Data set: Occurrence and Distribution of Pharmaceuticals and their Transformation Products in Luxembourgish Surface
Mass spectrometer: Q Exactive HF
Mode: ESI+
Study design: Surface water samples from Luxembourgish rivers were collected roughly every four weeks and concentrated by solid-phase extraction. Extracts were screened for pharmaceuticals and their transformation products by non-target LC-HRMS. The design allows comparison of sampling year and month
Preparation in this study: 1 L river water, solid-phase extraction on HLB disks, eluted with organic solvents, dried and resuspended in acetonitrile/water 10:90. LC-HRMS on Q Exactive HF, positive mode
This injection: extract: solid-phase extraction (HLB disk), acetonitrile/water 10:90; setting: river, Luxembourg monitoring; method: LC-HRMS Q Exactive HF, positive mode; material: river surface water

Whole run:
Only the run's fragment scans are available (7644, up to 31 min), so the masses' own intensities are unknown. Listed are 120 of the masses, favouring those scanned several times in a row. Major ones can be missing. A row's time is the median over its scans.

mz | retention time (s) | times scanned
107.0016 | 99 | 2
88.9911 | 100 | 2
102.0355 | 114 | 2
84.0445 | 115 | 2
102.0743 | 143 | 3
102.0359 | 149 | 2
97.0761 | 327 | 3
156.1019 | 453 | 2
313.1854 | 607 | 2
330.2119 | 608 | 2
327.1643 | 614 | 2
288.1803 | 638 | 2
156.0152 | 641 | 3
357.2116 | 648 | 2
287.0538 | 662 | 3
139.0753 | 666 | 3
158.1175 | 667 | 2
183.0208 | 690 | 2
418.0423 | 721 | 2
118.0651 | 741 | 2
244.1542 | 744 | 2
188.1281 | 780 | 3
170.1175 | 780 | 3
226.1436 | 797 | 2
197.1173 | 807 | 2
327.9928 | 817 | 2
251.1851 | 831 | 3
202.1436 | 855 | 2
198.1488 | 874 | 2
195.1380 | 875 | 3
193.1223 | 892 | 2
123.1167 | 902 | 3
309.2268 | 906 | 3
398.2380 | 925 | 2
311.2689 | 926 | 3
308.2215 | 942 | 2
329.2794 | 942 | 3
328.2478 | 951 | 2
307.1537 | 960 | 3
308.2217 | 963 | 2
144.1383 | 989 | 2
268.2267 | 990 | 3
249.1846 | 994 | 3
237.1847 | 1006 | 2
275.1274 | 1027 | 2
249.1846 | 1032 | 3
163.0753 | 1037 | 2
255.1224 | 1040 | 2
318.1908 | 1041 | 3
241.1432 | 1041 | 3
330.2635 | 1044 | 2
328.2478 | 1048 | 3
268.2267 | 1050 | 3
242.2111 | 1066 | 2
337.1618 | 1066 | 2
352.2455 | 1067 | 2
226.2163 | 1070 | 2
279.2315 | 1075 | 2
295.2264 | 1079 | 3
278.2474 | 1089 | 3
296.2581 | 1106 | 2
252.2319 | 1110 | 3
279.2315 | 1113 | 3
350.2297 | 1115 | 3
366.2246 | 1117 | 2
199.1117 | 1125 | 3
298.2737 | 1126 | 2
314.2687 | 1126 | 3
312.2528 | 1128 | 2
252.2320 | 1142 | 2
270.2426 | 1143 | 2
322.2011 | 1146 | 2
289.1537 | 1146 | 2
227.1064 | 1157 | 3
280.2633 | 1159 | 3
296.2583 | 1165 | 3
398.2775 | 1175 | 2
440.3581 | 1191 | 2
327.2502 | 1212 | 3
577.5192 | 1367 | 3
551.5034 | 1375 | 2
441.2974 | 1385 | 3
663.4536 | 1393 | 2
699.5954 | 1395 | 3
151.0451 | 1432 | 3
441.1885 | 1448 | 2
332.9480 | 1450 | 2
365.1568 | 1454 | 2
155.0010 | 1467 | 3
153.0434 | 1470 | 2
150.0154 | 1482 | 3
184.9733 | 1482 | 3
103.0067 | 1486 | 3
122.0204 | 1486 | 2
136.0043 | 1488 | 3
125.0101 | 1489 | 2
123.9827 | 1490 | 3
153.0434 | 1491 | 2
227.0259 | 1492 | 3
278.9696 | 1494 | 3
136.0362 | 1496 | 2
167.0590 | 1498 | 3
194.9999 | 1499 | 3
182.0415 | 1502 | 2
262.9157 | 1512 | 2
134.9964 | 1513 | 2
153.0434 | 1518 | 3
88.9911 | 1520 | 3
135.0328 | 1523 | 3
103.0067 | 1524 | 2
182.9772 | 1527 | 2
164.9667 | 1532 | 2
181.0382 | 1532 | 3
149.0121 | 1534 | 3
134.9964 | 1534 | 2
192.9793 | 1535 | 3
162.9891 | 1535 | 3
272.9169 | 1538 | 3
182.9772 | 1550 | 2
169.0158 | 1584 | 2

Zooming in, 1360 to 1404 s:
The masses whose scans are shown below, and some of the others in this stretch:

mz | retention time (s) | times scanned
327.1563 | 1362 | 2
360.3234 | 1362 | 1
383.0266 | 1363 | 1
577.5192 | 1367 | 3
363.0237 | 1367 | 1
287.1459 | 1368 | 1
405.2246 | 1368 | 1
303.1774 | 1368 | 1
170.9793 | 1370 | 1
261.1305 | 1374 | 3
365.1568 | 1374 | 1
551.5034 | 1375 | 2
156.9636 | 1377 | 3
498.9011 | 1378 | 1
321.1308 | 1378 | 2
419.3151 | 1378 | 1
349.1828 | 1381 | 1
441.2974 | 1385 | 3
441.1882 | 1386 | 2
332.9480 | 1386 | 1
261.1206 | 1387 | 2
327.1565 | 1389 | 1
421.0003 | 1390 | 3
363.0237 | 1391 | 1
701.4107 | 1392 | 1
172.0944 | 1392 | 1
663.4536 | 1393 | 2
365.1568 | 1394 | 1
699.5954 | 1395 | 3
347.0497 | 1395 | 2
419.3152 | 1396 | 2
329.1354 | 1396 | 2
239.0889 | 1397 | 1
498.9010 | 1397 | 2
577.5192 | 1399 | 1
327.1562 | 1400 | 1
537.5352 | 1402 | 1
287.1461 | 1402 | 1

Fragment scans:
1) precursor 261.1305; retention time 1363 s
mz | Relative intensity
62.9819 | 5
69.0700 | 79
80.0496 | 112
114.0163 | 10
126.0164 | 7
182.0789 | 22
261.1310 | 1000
Small ions: 80.0496 C5H6N+, 69.0700 C5H9+. No confident formula. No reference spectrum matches.

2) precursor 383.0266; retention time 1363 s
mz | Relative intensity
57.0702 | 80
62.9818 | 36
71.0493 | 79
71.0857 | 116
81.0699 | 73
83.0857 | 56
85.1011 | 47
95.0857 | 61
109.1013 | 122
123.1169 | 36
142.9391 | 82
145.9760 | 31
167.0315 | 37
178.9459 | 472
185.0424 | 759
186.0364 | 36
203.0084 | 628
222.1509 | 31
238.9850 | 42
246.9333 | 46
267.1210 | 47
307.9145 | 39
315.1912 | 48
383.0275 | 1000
Assigned ions: 203.0084 C6H9ClNaO4+, 185.0424 C6H10NaO5+, 109.1013 C8H13+. Ion formula probably C12H18Cl2NaO8+. Confidence 0.58.

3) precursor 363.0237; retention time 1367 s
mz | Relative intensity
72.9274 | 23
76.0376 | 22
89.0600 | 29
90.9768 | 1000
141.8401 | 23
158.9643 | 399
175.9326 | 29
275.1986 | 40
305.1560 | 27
Reads as inorganic or metal-containing ion. Confidence 0.80.

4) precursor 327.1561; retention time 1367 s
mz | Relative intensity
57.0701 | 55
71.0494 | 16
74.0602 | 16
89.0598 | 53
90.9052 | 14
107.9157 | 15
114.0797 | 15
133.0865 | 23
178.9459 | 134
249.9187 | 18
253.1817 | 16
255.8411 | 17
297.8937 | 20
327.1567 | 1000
Ion formula probably C18H24NaO4+. This scan alone may not settle the call.

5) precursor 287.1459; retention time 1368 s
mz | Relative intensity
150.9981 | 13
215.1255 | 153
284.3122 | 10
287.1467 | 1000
Likely formula C12H24O6 ([M+Na]+, ion C12H24NaO6+). Confidence 0.72.

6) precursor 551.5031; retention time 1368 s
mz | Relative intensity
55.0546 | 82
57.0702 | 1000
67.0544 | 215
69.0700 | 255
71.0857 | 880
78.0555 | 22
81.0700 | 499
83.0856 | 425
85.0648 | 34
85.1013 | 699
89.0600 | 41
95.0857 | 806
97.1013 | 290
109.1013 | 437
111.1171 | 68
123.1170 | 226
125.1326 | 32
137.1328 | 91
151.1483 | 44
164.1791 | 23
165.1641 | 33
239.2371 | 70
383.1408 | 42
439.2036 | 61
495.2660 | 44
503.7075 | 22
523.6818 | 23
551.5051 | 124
Peaks explained: 109.1013 C8H13+, 95.0857 C7H11+, 85.1013 C6H13+, 81.0700 C6H9+, 71.0857 C5H11+, 57.0702 C4H9+. Ion formula probably C35H67O4+.

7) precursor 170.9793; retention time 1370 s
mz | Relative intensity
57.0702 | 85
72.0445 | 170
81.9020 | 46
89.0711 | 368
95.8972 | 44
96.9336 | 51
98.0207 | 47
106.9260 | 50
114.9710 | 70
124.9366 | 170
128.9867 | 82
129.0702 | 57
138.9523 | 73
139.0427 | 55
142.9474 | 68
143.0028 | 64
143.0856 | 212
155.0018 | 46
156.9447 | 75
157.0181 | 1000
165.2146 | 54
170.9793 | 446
Mass differences fit C2H6O to 124.9366. No confident formula. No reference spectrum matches.

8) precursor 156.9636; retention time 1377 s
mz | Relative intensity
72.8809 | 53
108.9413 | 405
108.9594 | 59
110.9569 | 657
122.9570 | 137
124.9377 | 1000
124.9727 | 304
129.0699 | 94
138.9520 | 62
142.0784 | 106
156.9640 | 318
Reads as inorganic or metal-containing ion. Confidence 0.80.

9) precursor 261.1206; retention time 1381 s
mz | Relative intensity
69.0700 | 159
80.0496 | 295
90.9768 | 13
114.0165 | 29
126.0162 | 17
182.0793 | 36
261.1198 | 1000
Fragment formulas: 182.0793 C7H11F3NO+, 80.0496 C5H6N+, 69.0700 C5H9+. Likely formula C12H16F3N2O ([M]+, ion C12H16F3N2O+). Confidence 0.81.
Possible structures for C12H16F3N2O [M]+ (probability): O=C(NCCCCC[n+]1ccccc1)C(F)(F)F (in silico) (21%) | none of these (79%)

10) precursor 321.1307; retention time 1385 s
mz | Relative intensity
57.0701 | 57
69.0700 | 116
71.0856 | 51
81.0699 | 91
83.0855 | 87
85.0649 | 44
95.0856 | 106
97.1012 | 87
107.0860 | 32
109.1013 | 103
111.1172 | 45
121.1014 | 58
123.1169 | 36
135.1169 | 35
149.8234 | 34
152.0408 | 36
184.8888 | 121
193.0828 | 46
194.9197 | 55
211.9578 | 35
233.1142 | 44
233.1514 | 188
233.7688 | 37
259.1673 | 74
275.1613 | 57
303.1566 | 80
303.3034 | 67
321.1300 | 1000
Small ions: 109.1013 C8H13+, 97.1012 C7H13+, 95.0856 C7H11+, 81.0699 C6H9+, 69.0700 C5H9+. No confident formula. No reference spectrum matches.

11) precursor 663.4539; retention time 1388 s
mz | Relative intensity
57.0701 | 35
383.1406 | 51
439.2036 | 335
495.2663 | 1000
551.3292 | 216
[M+H]+ of Tris(2,4-di-tert-butylphenyl)phosphate (C42H63O4P); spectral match. CC(C)(C)c1ccc(OP(=O)(Oc2ccc(C(C)(C)C)cc2C(C)(C)C)Oc2ccc(C(C)(C)C)cc2C(C)(C)C)c(C(C)(C)C)c1. (Organic acids and derivatives / Organic phosphoric acids and derivatives)

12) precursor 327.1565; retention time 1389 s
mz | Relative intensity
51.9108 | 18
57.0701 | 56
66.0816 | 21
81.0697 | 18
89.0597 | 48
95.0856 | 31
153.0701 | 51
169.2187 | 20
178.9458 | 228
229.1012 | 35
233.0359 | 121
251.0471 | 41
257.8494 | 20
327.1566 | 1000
Ion formula probably C18H24NaO4+. This scan alone may not settle the call.

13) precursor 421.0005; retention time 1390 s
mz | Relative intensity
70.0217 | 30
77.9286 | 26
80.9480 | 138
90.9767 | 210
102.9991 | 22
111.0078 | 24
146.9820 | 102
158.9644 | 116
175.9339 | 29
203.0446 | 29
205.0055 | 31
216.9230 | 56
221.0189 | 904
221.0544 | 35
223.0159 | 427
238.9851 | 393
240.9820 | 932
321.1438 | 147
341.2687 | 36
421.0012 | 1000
Tentatively Sucralose, OCC1OC(OC2(CCl)OC(CCl)C(O)C2O)C(O)C(O)C1Cl or a related isomer (C12H19Cl3O8, [M+Na]+). What was isolated is the M+2 isotope of that ion. Confidence 0.55.

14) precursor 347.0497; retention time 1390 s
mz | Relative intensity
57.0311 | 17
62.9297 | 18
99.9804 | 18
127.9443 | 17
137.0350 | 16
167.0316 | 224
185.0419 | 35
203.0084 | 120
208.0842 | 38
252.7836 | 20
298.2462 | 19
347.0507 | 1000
No confident formula. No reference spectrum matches.

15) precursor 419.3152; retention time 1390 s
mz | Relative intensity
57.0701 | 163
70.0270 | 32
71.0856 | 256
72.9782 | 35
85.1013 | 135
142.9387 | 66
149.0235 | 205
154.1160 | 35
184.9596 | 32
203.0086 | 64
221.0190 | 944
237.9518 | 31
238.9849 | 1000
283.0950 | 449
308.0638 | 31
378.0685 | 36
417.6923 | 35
Assigned product ions: 149.0235 C8H5O3+, 85.1013 C6H13+, 71.0856 C5H11+, 57.0701 C4H9+. Likely formula C26H42O4 ([M+H]+, ion C26H43O4+). Some main peaks are unassigned, so the spectrum may be mixed.

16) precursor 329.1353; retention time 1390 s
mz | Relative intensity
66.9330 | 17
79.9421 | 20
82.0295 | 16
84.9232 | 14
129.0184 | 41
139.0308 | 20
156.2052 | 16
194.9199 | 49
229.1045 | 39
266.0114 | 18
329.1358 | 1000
Ion formula probably C17H22NaO5+. This scan alone may not settle the call.

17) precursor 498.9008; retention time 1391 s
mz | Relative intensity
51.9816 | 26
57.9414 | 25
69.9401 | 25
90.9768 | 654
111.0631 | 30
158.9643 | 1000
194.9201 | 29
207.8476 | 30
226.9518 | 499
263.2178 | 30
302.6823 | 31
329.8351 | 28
Reads as salt cluster ion. Confidence 0.96.

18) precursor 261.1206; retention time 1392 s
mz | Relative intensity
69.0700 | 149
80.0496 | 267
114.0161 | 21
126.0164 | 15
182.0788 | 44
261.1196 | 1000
Fragments: 80.0496 C5H6N+, 69.0700 C5H9+. Likely formula C12H16F3N2O ([M]+, ion C12H16F3N2O+). Confidence 0.81.
Possible structures for C12H16F3N2O [M]+ (probability): O=C(NCCCCC[n+]1ccccc1)C(F)(F)F (in silico) (21%) | none of these (79%)

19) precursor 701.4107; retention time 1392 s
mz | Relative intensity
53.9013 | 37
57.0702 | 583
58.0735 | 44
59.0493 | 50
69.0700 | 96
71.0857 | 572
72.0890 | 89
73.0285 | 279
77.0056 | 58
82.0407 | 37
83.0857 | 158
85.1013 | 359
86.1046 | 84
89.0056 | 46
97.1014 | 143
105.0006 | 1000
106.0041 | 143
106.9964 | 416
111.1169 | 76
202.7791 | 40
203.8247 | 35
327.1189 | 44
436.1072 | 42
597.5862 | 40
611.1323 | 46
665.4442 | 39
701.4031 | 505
Comes out with scan 11, and the two masses fit one molecule, C42H63O4P, as [M+H]+ there and [M+K]+ here. Without that clue: Small ions: 85.1013 C6H13+, 83.0857 C6H11+, 73.0285 C3H5O2+, 71.0857 C5H11+, 57.0702 C4H9+. No confident formula. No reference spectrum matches.

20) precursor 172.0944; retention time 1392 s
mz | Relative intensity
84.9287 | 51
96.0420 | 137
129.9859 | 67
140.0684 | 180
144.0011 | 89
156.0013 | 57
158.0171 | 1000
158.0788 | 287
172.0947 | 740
Probably not a sample metabolite as such: magnesium adduct ion, MgC7H16O3+. Confidence 0.76.

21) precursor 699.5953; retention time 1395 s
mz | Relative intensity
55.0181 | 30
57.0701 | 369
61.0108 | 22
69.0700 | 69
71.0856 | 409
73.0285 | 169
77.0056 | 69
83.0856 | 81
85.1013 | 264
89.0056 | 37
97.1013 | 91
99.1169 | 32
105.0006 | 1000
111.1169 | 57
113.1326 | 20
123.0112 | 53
Assigned ions: 105.0006 C3H5O2S+, 71.0856 C5H11+, 57.0701 C4H9+. Ion formula probably C42H83O5S+. Confidence 0.72.

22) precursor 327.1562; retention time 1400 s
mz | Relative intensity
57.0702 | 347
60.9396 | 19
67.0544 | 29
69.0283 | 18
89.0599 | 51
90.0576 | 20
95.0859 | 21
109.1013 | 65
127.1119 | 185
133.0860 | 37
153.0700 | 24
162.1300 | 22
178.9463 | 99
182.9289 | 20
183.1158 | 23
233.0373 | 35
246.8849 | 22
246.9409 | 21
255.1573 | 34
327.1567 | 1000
Small ions: 133.0860 C6H13O3+, 127.1119 C8H15O+, 109.1013 C8H13+, 89.0599 C4H9O2+, 57.0702 C4H9+. Candidate ion formulas, none certain: C13H28O7P+, score 0.32. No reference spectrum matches.

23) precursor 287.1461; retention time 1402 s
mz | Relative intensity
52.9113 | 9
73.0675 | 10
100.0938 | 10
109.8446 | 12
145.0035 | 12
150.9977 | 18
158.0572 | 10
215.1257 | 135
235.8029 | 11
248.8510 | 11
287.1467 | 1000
Ion formula probably C12H24NaO6+. Confidence 0.73.

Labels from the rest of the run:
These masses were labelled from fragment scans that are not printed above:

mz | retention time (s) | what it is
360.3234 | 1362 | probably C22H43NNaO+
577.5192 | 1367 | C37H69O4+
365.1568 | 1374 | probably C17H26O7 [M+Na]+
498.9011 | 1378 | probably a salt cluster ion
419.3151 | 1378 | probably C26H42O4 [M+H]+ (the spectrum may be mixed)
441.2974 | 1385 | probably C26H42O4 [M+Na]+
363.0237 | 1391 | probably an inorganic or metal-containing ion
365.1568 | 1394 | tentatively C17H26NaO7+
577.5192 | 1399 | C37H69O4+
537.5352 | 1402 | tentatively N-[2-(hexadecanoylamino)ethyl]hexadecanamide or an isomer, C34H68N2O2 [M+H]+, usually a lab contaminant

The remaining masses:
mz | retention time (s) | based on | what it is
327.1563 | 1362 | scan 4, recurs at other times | tentatively C18H24NaO4+ (perhaps background, or a peak's tail)
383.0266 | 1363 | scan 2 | tentatively C12H18Cl2NaO8+
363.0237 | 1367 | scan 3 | probably an inorganic or metal-containing ion
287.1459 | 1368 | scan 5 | probably C12H24O6 [M+Na]+
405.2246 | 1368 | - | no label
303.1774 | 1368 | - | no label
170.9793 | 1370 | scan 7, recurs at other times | no label (perhaps background, or a peak's tail)
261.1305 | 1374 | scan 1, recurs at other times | no label (perhaps background, or a peak's tail)
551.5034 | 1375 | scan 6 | tentatively C35H67O4+
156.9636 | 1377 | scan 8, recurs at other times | probably an inorganic or metal-containing ion (perhaps background, or a peak's tail)
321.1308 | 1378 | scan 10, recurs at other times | no label (perhaps background, or a peak's tail)
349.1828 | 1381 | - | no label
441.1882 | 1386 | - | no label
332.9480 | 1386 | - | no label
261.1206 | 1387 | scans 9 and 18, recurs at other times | probably C12H16F3N2O [M]+ (perhaps background, or a peak's tail)
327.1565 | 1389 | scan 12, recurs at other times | tentatively C18H24NaO4+ (perhaps background, or a peak's tail)
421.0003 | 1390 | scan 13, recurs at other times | perhaps an isotope peak of C12H19Cl3NaO8+ (perhaps background, or a peak's tail)
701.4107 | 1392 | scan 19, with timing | probably [M+K]+ of the molecule that gives 663.4536 (putatively Tris(2,4-di-tert-butylphenyl)phosphate), usually a lab contaminant
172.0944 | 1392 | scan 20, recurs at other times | probably a magnesium adduct ion (perhaps background, or a peak's tail)
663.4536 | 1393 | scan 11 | putatively Tris(2,4-di-tert-butylphenyl)phosphate, C42H63O4P [M+H]+, usually a lab contaminant
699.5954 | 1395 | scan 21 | tentatively C42H83O5S+
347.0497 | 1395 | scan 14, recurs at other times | no label (perhaps background, or a peak's tail)
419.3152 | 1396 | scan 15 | probably C26H42O4 [M+H]+ (the spectrum may be mixed)
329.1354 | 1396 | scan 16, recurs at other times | tentatively C17H22NaO5+ (perhaps background, or a peak's tail)
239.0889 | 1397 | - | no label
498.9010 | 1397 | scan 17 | probably a salt cluster ion
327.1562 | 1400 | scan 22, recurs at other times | no label (perhaps background, or a peak's tail)
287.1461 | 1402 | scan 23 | tentatively C12H24NaO6+

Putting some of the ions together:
- At 1393 s, 2 masses probably come from one molecule, putatively Tris(2,4-di-tert-butylphenyl)phosphate (C42H63O4P), usually a lab contaminant: 663.4536 [M+H]+ and 701.4107 [M+K]+.